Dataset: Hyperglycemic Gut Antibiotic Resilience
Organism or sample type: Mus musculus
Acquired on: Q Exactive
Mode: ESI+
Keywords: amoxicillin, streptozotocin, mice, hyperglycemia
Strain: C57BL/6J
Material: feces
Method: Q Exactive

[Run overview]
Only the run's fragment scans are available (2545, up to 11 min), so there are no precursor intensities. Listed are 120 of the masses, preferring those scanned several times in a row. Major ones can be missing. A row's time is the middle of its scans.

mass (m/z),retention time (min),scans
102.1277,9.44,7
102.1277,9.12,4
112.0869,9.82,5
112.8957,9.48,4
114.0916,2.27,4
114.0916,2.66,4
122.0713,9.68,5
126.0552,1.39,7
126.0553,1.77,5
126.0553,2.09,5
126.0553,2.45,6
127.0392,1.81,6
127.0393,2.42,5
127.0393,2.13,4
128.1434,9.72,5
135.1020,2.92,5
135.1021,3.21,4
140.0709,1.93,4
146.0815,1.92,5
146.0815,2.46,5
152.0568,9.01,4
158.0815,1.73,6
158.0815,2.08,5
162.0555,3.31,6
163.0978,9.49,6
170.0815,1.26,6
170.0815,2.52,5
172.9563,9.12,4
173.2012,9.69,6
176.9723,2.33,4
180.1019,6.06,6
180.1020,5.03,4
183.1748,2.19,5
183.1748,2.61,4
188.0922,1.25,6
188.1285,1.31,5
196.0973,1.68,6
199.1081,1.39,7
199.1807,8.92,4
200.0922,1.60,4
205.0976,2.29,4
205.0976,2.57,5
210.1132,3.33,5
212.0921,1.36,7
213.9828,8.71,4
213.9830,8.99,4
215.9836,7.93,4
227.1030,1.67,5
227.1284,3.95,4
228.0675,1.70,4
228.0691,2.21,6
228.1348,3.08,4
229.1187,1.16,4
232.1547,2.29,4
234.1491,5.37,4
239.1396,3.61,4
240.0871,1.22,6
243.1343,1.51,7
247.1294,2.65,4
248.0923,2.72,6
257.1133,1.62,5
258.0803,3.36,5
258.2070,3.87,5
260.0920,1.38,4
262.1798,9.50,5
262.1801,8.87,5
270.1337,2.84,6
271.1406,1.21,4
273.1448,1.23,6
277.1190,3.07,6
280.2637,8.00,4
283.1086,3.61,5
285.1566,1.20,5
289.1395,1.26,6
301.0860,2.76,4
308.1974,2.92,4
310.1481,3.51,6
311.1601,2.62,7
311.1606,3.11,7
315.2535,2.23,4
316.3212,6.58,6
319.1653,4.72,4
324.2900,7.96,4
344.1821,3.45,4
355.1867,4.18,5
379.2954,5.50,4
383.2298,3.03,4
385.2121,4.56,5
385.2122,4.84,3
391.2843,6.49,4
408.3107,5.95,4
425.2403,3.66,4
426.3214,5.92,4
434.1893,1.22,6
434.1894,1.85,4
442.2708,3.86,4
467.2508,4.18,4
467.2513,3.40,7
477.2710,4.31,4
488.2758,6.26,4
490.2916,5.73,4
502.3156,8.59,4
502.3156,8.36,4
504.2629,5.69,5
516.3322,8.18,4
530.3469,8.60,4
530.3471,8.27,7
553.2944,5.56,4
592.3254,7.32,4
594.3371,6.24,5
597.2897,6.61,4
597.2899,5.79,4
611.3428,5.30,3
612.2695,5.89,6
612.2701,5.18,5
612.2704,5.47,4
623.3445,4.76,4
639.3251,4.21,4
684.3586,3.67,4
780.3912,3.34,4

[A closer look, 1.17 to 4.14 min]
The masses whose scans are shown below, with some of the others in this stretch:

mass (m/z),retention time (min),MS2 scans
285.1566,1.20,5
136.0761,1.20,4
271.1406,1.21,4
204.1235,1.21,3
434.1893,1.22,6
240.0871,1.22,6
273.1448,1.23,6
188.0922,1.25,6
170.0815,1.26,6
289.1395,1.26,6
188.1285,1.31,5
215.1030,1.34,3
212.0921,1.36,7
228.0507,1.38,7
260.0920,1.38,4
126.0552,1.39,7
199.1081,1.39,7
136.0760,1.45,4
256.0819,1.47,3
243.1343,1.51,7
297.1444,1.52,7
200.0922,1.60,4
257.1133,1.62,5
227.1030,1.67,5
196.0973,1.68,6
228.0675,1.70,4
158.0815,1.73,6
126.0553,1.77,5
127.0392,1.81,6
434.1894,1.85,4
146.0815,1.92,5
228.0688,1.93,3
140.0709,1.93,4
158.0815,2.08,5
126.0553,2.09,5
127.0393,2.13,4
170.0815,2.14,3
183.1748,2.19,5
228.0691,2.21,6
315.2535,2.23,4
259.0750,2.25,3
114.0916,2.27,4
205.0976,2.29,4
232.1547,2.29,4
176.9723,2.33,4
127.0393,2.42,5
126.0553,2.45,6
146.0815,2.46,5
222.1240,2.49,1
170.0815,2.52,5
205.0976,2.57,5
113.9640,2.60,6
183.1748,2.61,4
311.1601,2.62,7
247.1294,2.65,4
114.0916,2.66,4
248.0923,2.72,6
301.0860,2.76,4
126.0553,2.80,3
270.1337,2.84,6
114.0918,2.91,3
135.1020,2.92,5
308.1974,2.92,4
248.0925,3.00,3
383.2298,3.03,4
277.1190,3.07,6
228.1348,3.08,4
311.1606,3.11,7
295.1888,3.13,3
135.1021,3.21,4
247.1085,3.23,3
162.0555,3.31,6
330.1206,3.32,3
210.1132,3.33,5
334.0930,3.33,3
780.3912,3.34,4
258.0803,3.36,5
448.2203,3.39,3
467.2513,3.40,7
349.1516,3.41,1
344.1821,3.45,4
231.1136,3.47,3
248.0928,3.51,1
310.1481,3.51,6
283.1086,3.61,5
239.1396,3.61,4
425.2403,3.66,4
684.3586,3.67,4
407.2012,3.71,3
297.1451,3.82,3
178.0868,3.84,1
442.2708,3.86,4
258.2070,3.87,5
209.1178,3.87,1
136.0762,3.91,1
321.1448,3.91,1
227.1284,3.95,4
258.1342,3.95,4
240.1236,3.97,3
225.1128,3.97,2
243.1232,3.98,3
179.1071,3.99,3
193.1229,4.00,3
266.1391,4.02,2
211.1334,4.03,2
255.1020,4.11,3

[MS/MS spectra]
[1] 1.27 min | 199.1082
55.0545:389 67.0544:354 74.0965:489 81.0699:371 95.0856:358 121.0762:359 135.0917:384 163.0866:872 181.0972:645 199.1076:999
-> C9H15N2O3+; most likely C9H14N2O3 as [M+H]+. No structure assigned. Confidence 0.92.
Peak assignments:
55.0545 = C4H7+ (loss of C5H8N2O3)
67.0544 = C5H7+ (loss of C4H8N2O3)
74.0965 = C4H12N+ (loss of C5H3NO3)
81.0699 = C6H9+ (loss of C3H6N2O3)
95.0856 = C7H11+ (loss of C2H4N2O3)
121.0762 = C7H9N2+ (loss of C2H6O3)
135.0917 = C8H11N2+ (loss of CH2O2 + H2O)
163.0866 = C9H11N2O+ (loss of 2 H2O)
181.0972 = C9H13N2O2+ (loss of H2O)
199.1076 = C9H15N2O3+ (precursor)
Structure candidates for C9H14N2O3 [M+H]+, most likely first:
2-Methyl-3-(2',3',4'-trihydroxybutyl)pyrazine, Cc1nccnc1CC(O)C(O)CO: 0.15
something else: 0.85

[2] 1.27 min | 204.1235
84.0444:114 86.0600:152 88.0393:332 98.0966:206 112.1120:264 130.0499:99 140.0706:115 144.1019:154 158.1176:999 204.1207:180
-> The ion is C9H18NO4+. Confidence 1.00.
Peak assignments:
84.0444 = C4H6NO+ (loss of C5H12O3)
86.0600 = C4H8NO+ (loss of C5H10O3)
88.0393 = C3H6NO2+ (loss of C6H12O2)
98.0966 = C6H12N+ (loss of C3H6O4)
112.1120 = C7H14N+ (loss of C2H4O4)
130.0499 = C5H8NO3+ (loss of C4H10O)
140.0706 = C7H10NO2+
144.1019 = C7H14NO2+ (loss of C2H4O2)
158.1176 = C8H16NO2+ (loss of CH2O2)
204.1207 = C9H18NO4+ (precursor)

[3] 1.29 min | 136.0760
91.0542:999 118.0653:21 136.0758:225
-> The ion is C8H10NO+. Confidence 1.00. Likely class: Benzene and substituted derivatives.
Peak assignments:
91.0542 = C7H7+ (loss of CH3NO)
136.0758 = C8H10NO+ (precursor)

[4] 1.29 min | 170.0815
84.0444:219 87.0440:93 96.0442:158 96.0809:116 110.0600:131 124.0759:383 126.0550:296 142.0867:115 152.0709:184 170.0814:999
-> The ion is C8H12NO3+. Confidence 1.00.
Peak assignments:
84.0444 = C4H6NO+ (loss of C4H6O2)
87.0440 = C4H7O2+ (loss of C4H5NO)
96.0442 = C5H6NO+ (loss of C3H6O2)
96.0809 = C6H10N+ (loss of C2H2O3)
110.0600 = C6H8NO+ (loss of C2H4O2)
124.0759 = C7H10NO+ (loss of CH2O2)
126.0550 = C6H8NO2+ (loss of C2H4O)
142.0867 = C7H12NO2+ (loss of CO)
152.0709 = C8H10NO2+ (loss of H2O)
170.0814 = C8H12NO3+ (precursor)

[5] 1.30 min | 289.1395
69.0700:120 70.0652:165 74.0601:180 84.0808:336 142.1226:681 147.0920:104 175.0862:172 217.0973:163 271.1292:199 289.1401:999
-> C12H21N2O6+; most likely C12H20N2O6 as [M+H]+. No structure assigned. Confidence 0.98. Likely class: Diazines.
Peak assignments:
69.0700 = C5H9+
70.0652 = C4H8N+
74.0601 = C3H8NO+
84.0808 = C5H10N+
142.1226 = C8H16NO+ (loss of C4H5NO5)
147.0920 = C9H11N2+
175.0862 = C10H11N2O+
217.0973 = C12H13N2O2+
271.1292 = C12H19N2O5+ (loss of H2O)
289.1401 = C12H21N2O6+ (precursor)

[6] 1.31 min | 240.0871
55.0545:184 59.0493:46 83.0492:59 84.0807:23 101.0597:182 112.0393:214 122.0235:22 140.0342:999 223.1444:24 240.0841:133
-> C11H14NO5+; most likely C11H13NO5 as [M+H]+. No structure assigned. Confidence 0.95.
Peak assignments:
55.0545 = C4H7+ (loss of C7H7NO5)
59.0493 = C3H7O+ (loss of C8H7NO4)
83.0492 = C5H7O+ (loss of C6H7NO4)
101.0597 = C5H9O2+ (loss of C6H5NO3)
112.0393 = C5H6NO2+ (loss of C6H8O3)
140.0342 = C6H6NO3+ (loss of C5H8O2)
240.0841 = C11H14NO5+ (precursor)

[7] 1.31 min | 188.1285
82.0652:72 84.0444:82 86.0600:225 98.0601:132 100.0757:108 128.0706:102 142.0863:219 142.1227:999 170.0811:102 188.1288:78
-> C9H18NO3+; most likely C9H17NO3 as [M+H]+. No structure assigned. Confidence 0.97.
Peak assignments:
82.0652 = C5H8N+ (loss of C4H10O3)
84.0444 = C4H6NO+ (loss of C5H12O2)
86.0600 = C4H8NO+ (loss of C5H10O2)
98.0601 = C5H8NO+ (loss of C4H10O2)
100.0757 = C5H10NO+ (loss of C4H8O2)
128.0706 = C6H10NO2+ (loss of C3H8O)
142.0863 = C7H12NO2+ (loss of C2H6O)
142.1227 = C8H16NO+ (loss of CH2O2)
188.1288 = C9H18NO3+ (precursor)
Structure candidates for C9H17NO3 [M+H]+, most likely first:
4-methyl-2-(2-oxopropylamino)pentanoic acid, CC(=O)CNC(CC(C)C)C(=O)O: 0.20
3-methyl-2-(2-oxopropylamino)pentanoic acid, CCC(C)C(NCC(C)=O)C(=O)O: 0.05
something else: 0.75

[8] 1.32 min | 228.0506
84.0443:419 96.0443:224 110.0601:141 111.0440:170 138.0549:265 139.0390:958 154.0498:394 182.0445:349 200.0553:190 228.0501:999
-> Ion formula probably C9H10NO6+. Confidence 0.76.
Peak assignments:
84.0443 = C4H6NO+ (loss of C5H4O5)
96.0443 = C5H6NO+ (loss of C4H4O5)
110.0601 = C6H8NO+ (loss of C3H2O5)
111.0440 = C6H7O2+ (loss of C3H3NO4)
138.0549 = C7H8NO2+ (loss of C2H2O4)
139.0390 = C7H7O3+ (loss of C2H3NO3)
154.0498 = C7H8NO3+ (loss of C2H2O3)
182.0445 = C8H8NO4+ (loss of CH2O2)
200.0553 = C8H10NO5+ (loss of CO)
228.0501 = C9H10NO6+ (precursor)

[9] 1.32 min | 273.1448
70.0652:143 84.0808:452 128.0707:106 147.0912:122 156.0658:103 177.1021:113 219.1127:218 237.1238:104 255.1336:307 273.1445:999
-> C12H21N2O5+; most likely C12H20N2O5 as [M+H]+. No structure assigned. Confidence 0.98.
Peak assignments:
70.0652 = C4H8N+
84.0808 = C5H10N+ (loss of C7H11NO5)
128.0707 = C6H10NO2+ (loss of C6H11NO3)
147.0912 = C9H11N2+
156.0658 = C7H10NO3+ (loss of C5H11NO2)
177.1021 = C10H13N2O+
219.1127 = C12H15N2O2+ (loss of 3 H2O)
237.1238 = C12H17N2O3+ (loss of 2 H2O)
255.1336 = C12H19N2O4+ (loss of H2O)
273.1445 = C12H21N2O5+ (precursor)
Structure candidates for C12H20N2O5 [M+H]+, most likely first:
4-[5-(3,4-dihydroxybutyl)pyrazin-2-yl]butane-1,2,3-triol, OCC(O)CCc1cnc(CC(O)C(O)CO)cn1: 0.26
something else: 0.74

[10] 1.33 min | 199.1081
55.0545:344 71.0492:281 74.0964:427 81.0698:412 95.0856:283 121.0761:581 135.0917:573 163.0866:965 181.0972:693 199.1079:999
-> C9H15N2O3+; most likely C9H14N2O3 as [M+H]+. No structure assigned. Confidence 0.92.
Peak assignments:
55.0545 = C4H7+ (loss of C5H8N2O3)
71.0492 = C4H7O+ (loss of C5H8N2O2)
74.0964 = C4H12N+ (loss of C5H3NO3)
81.0698 = C6H9+ (loss of C3H6N2O3)
95.0856 = C7H11+ (loss of C2H4N2O3)
121.0761 = C7H9N2+ (loss of C2H6O3)
135.0917 = C8H11N2+ (loss of CH2O2 + H2O)
163.0866 = C9H11N2O+ (loss of 2 H2O)
181.0972 = C9H13N2O2+ (loss of H2O)
199.1079 = C9H15N2O3+ (precursor)
Structure candidates for C9H14N2O3 [M+H]+, most likely first:
2-Methyl-3-(2',3',4'-trihydroxybutyl)pyrazine, Cc1nccnc1CC(O)C(O)CO: 0.28
4-(6-methylpyrazin-2-yl)butane-1,2,3-triol, Cc1cncc(CC(O)C(O)CO)n1: 0.12
something else: 0.60

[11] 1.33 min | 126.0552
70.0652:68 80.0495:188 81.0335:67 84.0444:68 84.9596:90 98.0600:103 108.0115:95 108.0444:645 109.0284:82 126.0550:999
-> The ion is C6H8NO2+. May be an in-source fragment. Confidence 1.00.
Peak assignments:
70.0652 = C4H8N+ (loss of C2O2)
80.0495 = C5H6N+ (loss of CH2O2)
81.0335 = C5H5O+ (loss of CH3NO)
84.0444 = C4H6NO+ (loss of C2H2O)
98.0600 = C5H8NO+ (loss of CO)
108.0444 = C6H6NO+ (loss of H2O)
109.0284 = C6H5O2+ (loss of NH3)
126.0550 = C6H8NO2+ (precursor)

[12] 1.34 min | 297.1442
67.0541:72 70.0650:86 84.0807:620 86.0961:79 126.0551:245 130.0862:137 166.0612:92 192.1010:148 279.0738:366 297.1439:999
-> C14H21N2O5+; most likely C14H20N2O5 as [M+H]+. No structure assigned. Confidence 0.93. Likely class: Carboxylic acids and derivatives.
Peak assignments:
67.0541 = C5H7+
70.0650 = C4H8N+
84.0807 = C5H10N+
86.0961 = C5H12N+
126.0551 = C6H8NO2+ (loss of C8H13NO3)
130.0862 = C6H12NO2+ (loss of C8H9NO3)
192.1010 = C11H14NO2+ (loss of C3H7NO3)
297.1439 = C14H21N2O5+ (precursor)
Structure candidates for C14H20N2O5 [M+H]+, most likely first:
CC(=O)NC(CCCCn1ccc(=O)c(O)c1C)C(=O)O (in silico): 0.10
CC(=O)NC(CCCCn1cc(O)c(=O)cc1C)C(=O)O (in silico): 0.07
something else: 0.83

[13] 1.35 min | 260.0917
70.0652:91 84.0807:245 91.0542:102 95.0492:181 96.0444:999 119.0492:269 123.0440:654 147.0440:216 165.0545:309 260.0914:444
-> C14H14NO4+; most likely C14H14NO4 as [M]+. No structure assigned. Confidence 0.91.
Peak assignments:
70.0652 = C4H8N+ (loss of C10H6O4)
91.0542 = C7H7+ (loss of C7H7NO4)
95.0492 = C6H7O+ (loss of C8H7NO3)
96.0444 = C5H6NO+ (loss of C9H8O3)
119.0492 = C8H7O+ (loss of C6H7NO3)
123.0440 = C7H7O2+ (loss of C7H7NO2)
147.0440 = C9H7O2+ (loss of C5H7NO2)
165.0545 = C9H9O3+ (loss of C5H5NO)
260.0914 = C14H14NO4+ (precursor)
Structure candidates for C14H14NO4 [M]+, most likely first:
O=C(O)C(Cc1ccc(O)cc1)[n+]1cccc(O)c1 (in silico): 0.22
something else: 0.78

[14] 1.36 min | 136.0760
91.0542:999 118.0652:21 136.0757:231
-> The ion is C8H10NO+. Confidence 1.00. Likely class: Benzene and substituted derivatives.
Peak assignments:
91.0542 = C7H7+ (loss of CH3NO)
136.0757 = C8H10NO+ (precursor)

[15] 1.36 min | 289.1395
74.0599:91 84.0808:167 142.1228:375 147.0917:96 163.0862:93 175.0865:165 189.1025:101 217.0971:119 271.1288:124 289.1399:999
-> C12H21N2O6+; most likely C12H20N2O6 as [M+H]+. No structure assigned. Confidence 0.98. Likely class: Diazines.
Peak assignments:
74.0599 = C3H8NO+
84.0808 = C5H10N+
142.1228 = C8H16NO+ (loss of C4H5NO5)
147.0917 = C9H11N2+
163.0862 = C9H11N2O+
175.0865 = C10H11N2O+
189.1025 = C11H13N2O+
217.0971 = C12H13N2O2+
271.1288 = C12H19N2O5+ (loss of H2O)
289.1399 = C12H21N2O6+ (precursor)

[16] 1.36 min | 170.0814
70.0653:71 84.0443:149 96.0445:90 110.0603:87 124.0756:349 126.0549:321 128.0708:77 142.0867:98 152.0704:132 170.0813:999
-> The ion is C8H12NO3+. Confidence 1.00.
Peak assignments:
70.0653 = C4H8N+ (loss of C4H4O3)
84.0443 = C4H6NO+ (loss of C4H6O2)
96.0445 = C5H6NO+ (loss of C3H6O2)
110.0603 = C6H8NO+ (loss of C2H4O2)
124.0756 = C7H10NO+ (loss of CH2O2)
126.0549 = C6H8NO2+ (loss of C2H4O)
128.0708 = C6H10NO2+ (loss of C2H2O)
142.0867 = C7H12NO2+ (loss of CO)
152.0704 = C8H10NO2+ (loss of H2O)
170.0813 = C8H12NO3+ (precursor)

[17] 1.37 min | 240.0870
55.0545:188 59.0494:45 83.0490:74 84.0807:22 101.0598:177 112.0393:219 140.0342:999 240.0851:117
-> C11H14NO5+; most likely C11H13NO5 as [M+H]+. No structure assigned. Confidence 0.95.
Peak assignments:
55.0545 = C4H7+ (loss of C7H7NO5)
59.0494 = C3H7O+ (loss of C8H7NO4)
83.0490 = C5H7O+ (loss of C6H7NO4)
101.0598 = C5H9O2+ (loss of C6H5NO3)
112.0393 = C5H6NO2+ (loss of C6H8O3)
140.0342 = C6H6NO3+ (loss of C5H8O2)
240.0851 = C11H14NO5+ (precursor)

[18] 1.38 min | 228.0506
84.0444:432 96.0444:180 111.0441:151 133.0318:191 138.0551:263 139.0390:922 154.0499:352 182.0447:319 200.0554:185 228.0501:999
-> Ion formula probably C9H10NO6+. Confidence 0.76.
Peak assignments:
84.0444 = C4H6NO+ (loss of C5H4O5)
96.0444 = C5H6NO+ (loss of C4H4O5)
111.0441 = C6H7O2+ (loss of C3H3NO4)
138.0551 = C7H8NO2+ (loss of C2H2O4)
139.0390 = C7H7O3+ (loss of C2H3NO3)
154.0499 = C7H8NO3+ (loss of C2H2O3)
182.0447 = C8H8NO4+ (loss of CH2O2)
200.0554 = C8H10NO5+ (loss of CO)
228.0501 = C9H10NO6+ (precursor)

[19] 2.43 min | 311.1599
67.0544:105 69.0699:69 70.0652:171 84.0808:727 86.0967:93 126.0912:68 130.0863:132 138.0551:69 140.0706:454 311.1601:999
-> C15H23N2O5+; most likely C15H22N2O5 as [M+H]+. No structure assigned. Confidence 0.84. Likely class: Carboxylic acids and derivatives.
Peak assignments:
67.0544 = C5H7+
69.0699 = C5H9+
70.0652 = C4H8N+
84.0808 = C5H10N+
86.0967 = C5H12N+
126.0912 = C7H12NO+ (loss of C8H11NO4)
130.0863 = C6H12NO2+ (loss of C9H11NO3)
138.0551 = C7H8NO2+ (loss of C8H15NO3)
140.0706 = C7H10NO2+ (loss of C8H13NO3)
311.1601 = C15H23N2O5+ (precursor)

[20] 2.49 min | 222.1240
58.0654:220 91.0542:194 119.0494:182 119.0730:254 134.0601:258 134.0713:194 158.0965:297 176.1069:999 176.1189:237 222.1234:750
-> Ion formula probably C11H16N3O2+. Confidence 0.70.
Peak assignments:
58.0654 = C3H8N+ (loss of C8H8N2O2)
91.0542 = C7H7+ (loss of C4H9N3O2)
119.0494 = C8H7O+ (loss of C3H9N3O)
119.0730 = C8H9N+•
134.0601 = C8H8NO+ (loss of C3H8N2O)
134.0713 = C7H8N3+ (loss of C4H8O2)
176.1189 = C10H14N3+ (loss of CH2O2)
222.1234 = C11H16N3O2+ (precursor)

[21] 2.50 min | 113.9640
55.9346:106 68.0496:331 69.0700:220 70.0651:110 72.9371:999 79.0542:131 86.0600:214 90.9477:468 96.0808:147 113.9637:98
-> Likely iron adduct ion: FeC2H4NO+. Confidence 0.97.

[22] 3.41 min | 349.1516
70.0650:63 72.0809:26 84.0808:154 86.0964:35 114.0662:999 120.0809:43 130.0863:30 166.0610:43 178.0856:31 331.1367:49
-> Small ions: 84.0808 C5H10N+, 70.0650 C4H8N+. Possible markers: 84.0808 (lysine or pipecolate immonium). No formula scored well. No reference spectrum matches.

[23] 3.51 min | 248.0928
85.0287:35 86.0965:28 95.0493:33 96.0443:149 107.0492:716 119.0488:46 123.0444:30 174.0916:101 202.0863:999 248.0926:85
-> Ion formula probably C13H14NO4+. Confidence 0.78.
Peak assignments:
96.0443 = C5H6NO+ (loss of C8H8O3)
107.0492 = C7H7O+ (loss of C6H7NO3)
119.0488 = C8H7O+ (loss of C5H7NO3)
174.0916 = C11H12NO+ (loss of C2H2O3)
202.0863 = C12H12NO2+ (loss of CH2O2)
248.0926 = C13H14NO4+ (precursor)

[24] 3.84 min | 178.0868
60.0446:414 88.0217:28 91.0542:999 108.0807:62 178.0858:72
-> The ion is C10H12NO2+. Confidence 1.00. Likely class: Benzene and substituted derivatives.
Peak assignments:
60.0446 = C2H6NO+ (loss of C8H6O)
91.0542 = C7H7+ (loss of C3H5NO2)
108.0807 = C7H10N+ (loss of C3H2O2)
178.0858 = C10H12NO2+ (precursor)

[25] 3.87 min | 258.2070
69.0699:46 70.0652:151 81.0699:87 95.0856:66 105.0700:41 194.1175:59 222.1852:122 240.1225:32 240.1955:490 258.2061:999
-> C14H28NO3+; most likely C14H27NO3 as [M+H]+. No structure assigned. Confidence 0.96.
Peak assignments:
69.0699 = C5H9+ (loss of C9H19NO3)
70.0652 = C4H8N+ (loss of C10H20O3)
81.0699 = C6H9+ (loss of C8H19NO3)
95.0856 = C7H11+ (loss of C7H17NO3)
105.0700 = C8H9+
222.1852 = C14H24NO+ (loss of 2 H2O)
240.1955 = C14H26NO2+ (loss of H2O)
258.2061 = C14H28NO3+ (precursor)
Structure candidates for C14H27NO3 [M+H]+, most likely first:
CC1NC(CCCCCCCC(=O)O)CCC1O: 0.46
something else: 0.54

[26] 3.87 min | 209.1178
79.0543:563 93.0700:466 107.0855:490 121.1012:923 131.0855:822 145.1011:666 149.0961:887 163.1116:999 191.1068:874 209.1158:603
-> The ion is C12H17O3+. Confidence 1.00.
Peak assignments:
79.0543 = C6H7+ (loss of C6H10O3)
93.0700 = C7H9+ (loss of C5H8O3)
107.0855 = C8H11+ (loss of C4H6O3)
121.1012 = C9H13+ (loss of C3H4O3)
131.0855 = C10H11+ (loss of C2H6O3)
145.1011 = C11H13+ (loss of CH2O2 + H2O)
149.0961 = C10H13O+ (loss of C2H4O2)
163.1116 = C11H15O+ (loss of CH2O2)
191.1068 = C12H15O2+ (loss of H2O)
209.1158 = C12H17O3+ (precursor)

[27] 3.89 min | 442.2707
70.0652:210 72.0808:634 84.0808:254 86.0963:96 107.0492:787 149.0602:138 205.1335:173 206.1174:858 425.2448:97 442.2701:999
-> C25H36N3O4+; most likely C25H35N3O4 as [M+H]+. No structure assigned. Confidence 0.97. Likely class: Phenols.
Peak assignments:
70.0652 = C4H8N+
72.0808 = C4H10N+
84.0808 = C5H10N+
86.0963 = C5H12N+
107.0492 = C7H7O+
149.0602 = C9H9O2+
205.1335 = C12H17N2O+
206.1174 = C12H16NO2+
425.2448 = C25H33N2O4+ (loss of NH3)
442.2701 = C25H36N3O4+ (precursor)
Structure candidates for C25H35N3O4 [M+H]+, most likely first:
NCCCCN(CCCNC(=O)CCc1ccc(O)cc1)C(=O)CCc1ccc(O)cc1 (in silico): 0.17
O=C(CCc1ccc(O)cc1)NCCCCNCCCNC(=O)CCc1ccc(O)cc1 (in silico): 0.03
something else: 0.80

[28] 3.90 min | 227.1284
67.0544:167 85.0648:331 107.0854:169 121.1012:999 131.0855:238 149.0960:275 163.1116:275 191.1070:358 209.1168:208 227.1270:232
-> The ion is C12H19O4+. Confidence 1.00.
Peak assignments:
67.0544 = C5H7+ (loss of C7H12O4)
85.0648 = C5H9O+ (loss of C7H10O3)
107.0854 = C8H11+ (loss of C4H8O4)
121.1012 = C9H13+ (loss of C3H6O4)
131.0855 = C10H11+
149.0960 = C10H13O+ (loss of C2H6O3)
163.1116 = C11H15O+ (loss of CH2O2 + H2O)
191.1070 = C12H15O2+ (loss of 2 H2O)
209.1168 = C12H17O3+ (loss of H2O)
227.1270 = C12H19O4+ (precursor)
Structure candidates for C12H18O4 [M+H]+, most likely first:
12-hydroxyjasmonic acid, O=C(O)CC1CCC(=O)C1CC=CCCO: 0.14
5-[4-(5-oxooxolan-2-yl)butyl]oxolan-2-one, O=C1CCC(CCCCC2CCC(=O)O2)O1: 0.14
something else: 0.72

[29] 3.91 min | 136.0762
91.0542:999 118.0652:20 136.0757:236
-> The ion is C8H10NO+. Confidence 1.00. Likely class: Benzene and substituted derivatives.
Peak assignments:
91.0542 = C7H7+ (loss of CH3NO)
136.0757 = C8H10NO+ (precursor)

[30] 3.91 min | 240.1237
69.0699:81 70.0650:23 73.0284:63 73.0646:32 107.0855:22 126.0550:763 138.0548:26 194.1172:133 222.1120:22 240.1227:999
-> The ion is C12H18NO4+. Confidence 1.00.
Peak assignments:
69.0699 = C5H9+ (loss of C7H9NO4)
73.0284 = C3H5O2+ (loss of C9H13NO2)
73.0646 = C4H9O+ (loss of C8H9NO3)
126.0550 = C6H8NO2+ (loss of C6H10O2)
194.1172 = C11H16NO2+ (loss of CH2O2)
240.1227 = C12H18NO4+ (precursor)

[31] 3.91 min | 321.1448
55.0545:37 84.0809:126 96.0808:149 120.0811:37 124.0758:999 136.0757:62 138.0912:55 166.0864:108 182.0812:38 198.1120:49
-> C16H21N2O5+; most likely C16H20N2O5 as [M+H]+. No structure assigned. Confidence 0.83.
Peak assignments:
84.0809 = C5H10N+
96.0808 = C6H10N+
124.0758 = C7H10NO+ (loss of C9H11NO4)
136.0757 = C8H10NO+ (loss of C8H11NO4)
138.0912 = C8H12NO+ (loss of C8H9NO4)
166.0864 = C9H12NO2+ (loss of C7H9NO3)
198.1120 = C10H16NO3+ (loss of C6H5NO2)

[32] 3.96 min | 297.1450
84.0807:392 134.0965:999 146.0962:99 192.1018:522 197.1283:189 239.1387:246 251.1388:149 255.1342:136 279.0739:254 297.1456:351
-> C14H21N2O5+; most likely C14H20N2O5 as [M+H]+. No structure assigned. Confidence 0.94. Likely class: Carboxylic acids and derivatives.
Peak assignments:
84.0807 = C5H10N+
134.0965 = C9H12N+ (loss of C5H9NO5)
146.0962 = C10H12N+ (loss of C4H9NO5)
192.1018 = C11H14NO2+ (loss of C3H7NO3)
197.1283 = C10H17N2O2+ (loss of C4H4O3)
239.1387 = C12H19N2O3+ (loss of C2H2O2)
251.1388 = C13H19N2O3+ (loss of CH2O2)
255.1342 = C12H19N2O4+ (loss of C2H2O)
297.1456 = C14H21N2O5+ (precursor)

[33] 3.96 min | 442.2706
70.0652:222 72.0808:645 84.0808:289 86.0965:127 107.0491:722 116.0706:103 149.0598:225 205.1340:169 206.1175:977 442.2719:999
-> C25H36N3O4+; most likely C25H35N3O4 as [M+H]+. No structure assigned. Confidence 0.96. Likely class: Phenols.
Peak assignments:
70.0652 = C4H8N+
72.0808 = C4H10N+
84.0808 = C5H10N+
86.0965 = C5H12N+
107.0491 = C7H7O+
116.0706 = C5H10NO2+
149.0598 = C9H9O2+
205.1340 = C12H17N2O+
206.1175 = C12H16NO2+
442.2719 = C25H36N3O4+ (precursor)
Structure candidates for C25H35N3O4 [M+H]+, most likely first:
NCCCCN(CCCNC(=O)CCc1ccc(O)cc1)C(=O)CCc1ccc(O)cc1 (in silico): 0.17
O=C(CCc1ccc(O)cc1)NCCCCNCCCNC(=O)CCc1ccc(O)cc1 (in silico): 0.03
something else: 0.80

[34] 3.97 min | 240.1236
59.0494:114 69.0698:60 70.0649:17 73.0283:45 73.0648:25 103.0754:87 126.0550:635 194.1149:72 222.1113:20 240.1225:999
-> The ion is C12H18NO4+. Confidence 1.00. Likely class: Carboxylic acids and derivatives.
Peak assignments:
59.0494 = C3H7O+ (loss of C9H11NO3)
69.0698 = C5H9+ (loss of C7H9NO4)
73.0283 = C3H5O2+ (loss of C9H13NO2)
103.0754 = C5H11O2+ (loss of C7H7NO2)
126.0550 = C6H8NO2+ (loss of C6H10O2)
240.1225 = C12H18NO4+ (precursor)

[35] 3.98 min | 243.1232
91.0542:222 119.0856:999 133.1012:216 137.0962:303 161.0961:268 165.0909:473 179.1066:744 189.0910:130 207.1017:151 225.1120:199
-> The ion is C12H19O5+. Confidence 1.00.
Peak assignments:
91.0542 = C7H7+ (loss of C5H12O5)
119.0856 = C9H11+ (loss of C3H8O5)
133.1012 = C10H13+ (loss of C2H6O5)
137.0962 = C9H13O+ (loss of C3H6O4)
161.0961 = C11H13O+
165.0909 = C10H13O2+ (loss of C2H6O3)
179.1066 = C11H15O2+ (loss of CH2O2 + H2O)
189.0910 = C12H13O2+ (loss of 3 H2O)
207.1017 = C12H15O3+ (loss of 2 H2O)
225.1120 = C12H17O4+ (loss of H2O)

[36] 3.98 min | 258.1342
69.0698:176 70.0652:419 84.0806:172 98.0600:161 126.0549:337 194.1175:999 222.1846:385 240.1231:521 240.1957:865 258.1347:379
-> The ion is C12H20NO5+. This ion alone may not settle the call. Confidence 0.91.
Peak assignments:
69.0698 = C5H9+ (loss of C7H11NO5)
70.0652 = C4H8N+ (loss of C8H12O5)
84.0806 = C5H10N+ (loss of C7H10O5)
98.0600 = C5H8NO+ (loss of C7H12O4)
126.0549 = C6H8NO2+ (loss of C6H12O3)
194.1175 = C11H16NO2+ (loss of CH2O2 + H2O)
240.1231 = C12H18NO4+ (loss of H2O)
258.1347 = C12H20NO5+ (precursor)

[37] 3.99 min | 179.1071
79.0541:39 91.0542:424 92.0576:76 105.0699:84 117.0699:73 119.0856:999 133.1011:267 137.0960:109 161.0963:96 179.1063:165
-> The ion is C11H15O2+. Confidence 1.00.
Peak assignments:
91.0542 = C7H7+ (loss of C4H8O2)
105.0699 = C8H9+ (loss of C3H6O2)
117.0699 = C9H9+ (loss of C2H6O2)
119.0856 = C9H11+ (loss of C2H4O2)
133.1011 = C10H13+ (loss of CH2O2)
137.0960 = C9H13O+ (loss of C2H2O)
161.0963 = C11H13O+ (loss of H2O)
179.1063 = C11H15O2+ (precursor)

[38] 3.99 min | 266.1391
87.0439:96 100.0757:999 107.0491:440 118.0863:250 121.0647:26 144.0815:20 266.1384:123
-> The ion is C14H20NO4+. Confidence 1.00.
Peak assignments:
87.0439 = C4H7O2+ (loss of C10H13NO2)
100.0757 = C5H10NO+ (loss of C9H10O3)
107.0491 = C7H7O+ (loss of C7H13NO3)
118.0863 = C5H12NO2+ (loss of C9H8O2)
266.1384 = C14H20NO4+ (precursor)

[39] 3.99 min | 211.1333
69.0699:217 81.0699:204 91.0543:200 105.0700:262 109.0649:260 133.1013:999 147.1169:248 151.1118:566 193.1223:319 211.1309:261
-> C12H18O3, seen as [M+H]+. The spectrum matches Jasmonic acid, CCC=CCC1C(=O)CCC1CC(=O)O (MSI level 2).
Peak assignments:
69.0699 = C5H9+ (loss of C7H10O3)
81.0699 = C6H9+ (loss of C6H10O3)
91.0543 = C7H7+ (loss of C5H12O3)
105.0700 = C8H9+ (loss of C4H10O3)
109.0649 = C7H9O+ (loss of C5H10O2)
133.1013 = C10H13+ (loss of C2H6O3)
147.1169 = C11H15+ (loss of CH2O2 + H2O)
151.1118 = C10H15O+ (loss of C2H4O2)
193.1223 = C12H17O2+ (loss of H2O)
211.1309 = C12H19O3+ (precursor)

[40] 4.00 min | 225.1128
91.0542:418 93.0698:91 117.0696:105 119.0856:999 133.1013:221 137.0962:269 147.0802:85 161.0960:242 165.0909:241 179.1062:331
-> The ion is C12H17O4+. Confidence 1.00.
Peak assignments:
91.0542 = C7H7+ (loss of C5H10O4)
93.0698 = C7H9+ (loss of C5H8O4)
117.0696 = C9H9+ (loss of C3H8O4)
119.0856 = C9H11+ (loss of C3H6O4)
133.1013 = C10H13+ (loss of C2H4O4)
137.0962 = C9H13O+ (loss of C3H4O3)
147.0802 = C10H11O+ (loss of C2H6O3)
161.0960 = C11H13O+ (loss of CH2O2 + H2O)
165.0909 = C10H13O2+ (loss of C2H4O2)
179.1062 = C11H15O2+ (loss of CH2O2)

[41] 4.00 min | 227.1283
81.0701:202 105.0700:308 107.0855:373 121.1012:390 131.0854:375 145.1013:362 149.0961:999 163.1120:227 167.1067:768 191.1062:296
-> C12H19O4+; most likely C12H18O4 as [M+H]+. No structure assigned. Confidence 0.84.
Peak assignments:
81.0701 = C6H9+ (loss of C6H10O4)
105.0700 = C8H9+ (loss of C4H10O4)
107.0855 = C8H11+ (loss of C4H8O4)
121.1012 = C9H13+ (loss of C3H6O4)
131.0854 = C10H11+
145.1013 = C11H13+
149.0961 = C10H13O+ (loss of C2H6O3)
163.1120 = C11H15O+ (loss of CH2O2 + H2O)
167.1067 = C10H15O2+ (loss of C2H4O2)
191.1062 = C12H15O2+ (loss of 2 H2O)

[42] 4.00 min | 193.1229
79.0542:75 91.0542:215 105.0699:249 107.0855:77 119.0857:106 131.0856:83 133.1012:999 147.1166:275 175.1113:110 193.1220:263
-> Comes out with scan 39, and together they fit one molecule, C12H18O3, as [M+H]+ there and [M+H-H2O]+ here. That would make the ion C12H17O2+.
Peak assignments:
79.0542 = C6H7+ (loss of C6H10O2)
91.0542 = C7H7+ (loss of C5H10O2)
105.0699 = C8H9+ (loss of C4H8O2)
107.0855 = C8H11+ (loss of C4H6O2)
119.0857 = C9H11+ (loss of C3H6O2)
131.0856 = C10H11+ (loss of C2H6O2)
133.1012 = C10H13+ (loss of C2H4O2)
147.1166 = C11H15+ (loss of CH2O2)
175.1113 = C12H15O+ (loss of H2O)
193.1220 = C12H17O2+ (precursor)

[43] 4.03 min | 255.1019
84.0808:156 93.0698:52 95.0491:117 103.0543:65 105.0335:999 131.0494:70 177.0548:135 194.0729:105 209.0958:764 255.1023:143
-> Neutral formula C16H14O3 ([M+H]+); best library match Ketoprofen, SMILES c1(C(=O)c2ccccc2)cccc(C(C)C(=O)O)c1.
Peak assignments:
93.0698 = C7H9+ (loss of C9H6O3)
95.0491 = C6H7O+ (loss of C10H8O2)
103.0543 = C8H7+ (loss of C8H8O3)
105.0335 = C7H5O+ benzoyl
131.0494 = C9H7O+ (loss of C7H8O2)
177.0548 = C10H9O3+ (loss of C6H6)
194.0729 = C14H10O+•
209.0958 = C15H13O+ (loss of CH2O2)
255.1023 = C16H15O3+ (precursor)

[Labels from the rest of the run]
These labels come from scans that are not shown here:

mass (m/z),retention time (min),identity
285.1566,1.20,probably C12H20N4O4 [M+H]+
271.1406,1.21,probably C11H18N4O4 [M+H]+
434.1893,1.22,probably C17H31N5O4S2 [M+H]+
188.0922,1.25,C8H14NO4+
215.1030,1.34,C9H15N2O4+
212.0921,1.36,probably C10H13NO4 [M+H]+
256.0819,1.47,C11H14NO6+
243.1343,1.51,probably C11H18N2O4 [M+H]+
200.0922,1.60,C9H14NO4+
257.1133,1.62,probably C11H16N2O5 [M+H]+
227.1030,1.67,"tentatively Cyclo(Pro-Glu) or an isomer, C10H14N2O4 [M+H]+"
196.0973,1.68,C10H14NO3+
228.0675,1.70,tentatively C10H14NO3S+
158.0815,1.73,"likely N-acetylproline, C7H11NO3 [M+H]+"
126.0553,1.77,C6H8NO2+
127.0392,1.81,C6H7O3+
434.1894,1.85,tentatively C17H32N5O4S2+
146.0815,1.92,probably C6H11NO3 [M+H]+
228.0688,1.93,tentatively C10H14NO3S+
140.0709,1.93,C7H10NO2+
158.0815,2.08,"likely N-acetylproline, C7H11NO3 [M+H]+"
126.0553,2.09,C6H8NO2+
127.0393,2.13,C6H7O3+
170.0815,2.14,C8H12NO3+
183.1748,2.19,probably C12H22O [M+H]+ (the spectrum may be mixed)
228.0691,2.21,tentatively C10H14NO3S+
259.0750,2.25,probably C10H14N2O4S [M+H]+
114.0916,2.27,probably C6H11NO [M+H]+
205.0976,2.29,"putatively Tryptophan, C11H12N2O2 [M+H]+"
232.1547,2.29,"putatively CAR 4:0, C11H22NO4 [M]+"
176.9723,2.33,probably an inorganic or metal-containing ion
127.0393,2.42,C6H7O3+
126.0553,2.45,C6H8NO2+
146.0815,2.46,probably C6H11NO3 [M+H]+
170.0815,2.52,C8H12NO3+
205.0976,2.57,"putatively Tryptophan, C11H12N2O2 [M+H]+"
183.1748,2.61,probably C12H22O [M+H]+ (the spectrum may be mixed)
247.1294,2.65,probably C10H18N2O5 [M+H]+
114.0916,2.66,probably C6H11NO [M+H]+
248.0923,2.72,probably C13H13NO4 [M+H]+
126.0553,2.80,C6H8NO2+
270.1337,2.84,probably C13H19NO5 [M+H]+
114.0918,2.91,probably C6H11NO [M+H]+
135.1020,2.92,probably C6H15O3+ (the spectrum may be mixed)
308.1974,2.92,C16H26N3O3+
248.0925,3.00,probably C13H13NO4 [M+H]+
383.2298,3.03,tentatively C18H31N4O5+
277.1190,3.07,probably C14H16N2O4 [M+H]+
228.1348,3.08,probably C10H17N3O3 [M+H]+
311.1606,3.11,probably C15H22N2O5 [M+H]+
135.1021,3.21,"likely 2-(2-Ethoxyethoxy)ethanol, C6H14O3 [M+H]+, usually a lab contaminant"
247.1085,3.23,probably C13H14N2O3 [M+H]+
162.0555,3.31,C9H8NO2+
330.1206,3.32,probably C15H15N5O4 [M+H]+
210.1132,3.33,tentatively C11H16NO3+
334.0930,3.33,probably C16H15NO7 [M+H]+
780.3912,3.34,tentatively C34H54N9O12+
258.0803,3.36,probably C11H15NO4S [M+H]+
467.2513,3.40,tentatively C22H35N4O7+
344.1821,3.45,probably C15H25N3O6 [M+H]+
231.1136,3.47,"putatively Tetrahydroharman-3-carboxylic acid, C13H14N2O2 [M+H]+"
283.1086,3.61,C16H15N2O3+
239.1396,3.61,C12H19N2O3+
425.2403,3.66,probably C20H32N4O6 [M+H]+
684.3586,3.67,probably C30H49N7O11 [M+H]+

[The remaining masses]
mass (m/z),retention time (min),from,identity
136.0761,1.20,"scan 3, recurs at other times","C8H10NO+ (perhaps background, or a peak's tail)"
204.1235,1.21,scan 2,C9H18NO4+
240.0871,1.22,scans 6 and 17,probably C11H13NO5 [M+H]+
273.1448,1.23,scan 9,probably C12H20N2O5 [M+H]+
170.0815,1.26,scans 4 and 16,C8H12NO3+
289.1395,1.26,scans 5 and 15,probably C12H20N2O6 [M+H]+
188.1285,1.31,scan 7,probably C9H17NO3 [M+H]+
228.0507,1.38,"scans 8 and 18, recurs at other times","tentatively C9H10NO6+ (perhaps background, or a peak's tail)"
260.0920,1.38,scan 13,probably C14H14NO4 [M]+
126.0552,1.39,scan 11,C6H8NO2+
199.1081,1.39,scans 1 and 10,probably C9H14N2O3 [M+H]+
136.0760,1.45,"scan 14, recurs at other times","C8H10NO+ (perhaps background, or a peak's tail)"
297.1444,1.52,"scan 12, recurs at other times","probably C14H20N2O5 [M+H]+ (perhaps background, or a peak's tail)"
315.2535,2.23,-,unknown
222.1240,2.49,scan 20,tentatively C11H16N3O2+
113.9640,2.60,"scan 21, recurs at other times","probably an iron adduct ion (perhaps background, or a peak's tail)"
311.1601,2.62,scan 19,probably C15H22N2O5 [M+H]+
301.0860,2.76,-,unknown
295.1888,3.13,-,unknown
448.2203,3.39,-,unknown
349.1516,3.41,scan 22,unknown
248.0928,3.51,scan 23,tentatively C13H14NO4+
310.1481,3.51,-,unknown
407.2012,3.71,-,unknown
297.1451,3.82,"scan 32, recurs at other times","probably C14H20N2O5 [M+H]+ (perhaps background, or a peak's tail)"
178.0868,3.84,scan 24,C10H12NO2+
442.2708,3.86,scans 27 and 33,probably C25H35N3O4 [M+H]+
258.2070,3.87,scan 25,probably C14H27NO3 [M+H]+
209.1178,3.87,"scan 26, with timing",probably [M+H-H2O]+ of the molecule that gives 227.1284 (C12H18O4)
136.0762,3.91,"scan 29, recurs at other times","C8H10NO+ (perhaps background, or a peak's tail)"
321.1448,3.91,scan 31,probably C16H20N2O5 [M+H]+
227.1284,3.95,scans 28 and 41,probably C12H18O4 [M+H]+
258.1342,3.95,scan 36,probably C12H20NO5+
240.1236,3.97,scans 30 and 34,C12H18NO4+
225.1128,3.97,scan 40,C12H17O4+
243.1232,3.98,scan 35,C12H19O5+
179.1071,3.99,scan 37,C11H15O2+
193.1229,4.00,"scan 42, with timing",probably [M+H-H2O]+ of the molecule that gives 211.1334 (putatively Jasmonic acid)
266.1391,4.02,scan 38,C14H20NO4+
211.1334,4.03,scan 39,"putatively Jasmonic acid, C12H18O3 [M+H]+"
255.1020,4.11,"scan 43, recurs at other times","putatively Ketoprofen, C16H14O3 [M+H]+ (perhaps background, or a peak's tail)"

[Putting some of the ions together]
- At 3.95 min, 2 masses probably come from one molecule, C12H18O4: 227.1284 [M+H]+ and 209.1178 [M+H-H2O]+.
- At 4.03 min, 2 masses probably come from one molecule, putatively Jasmonic acid (C12H18O3): 211.1334 [M+H]+ and 193.1229 [M+H-H2O]+.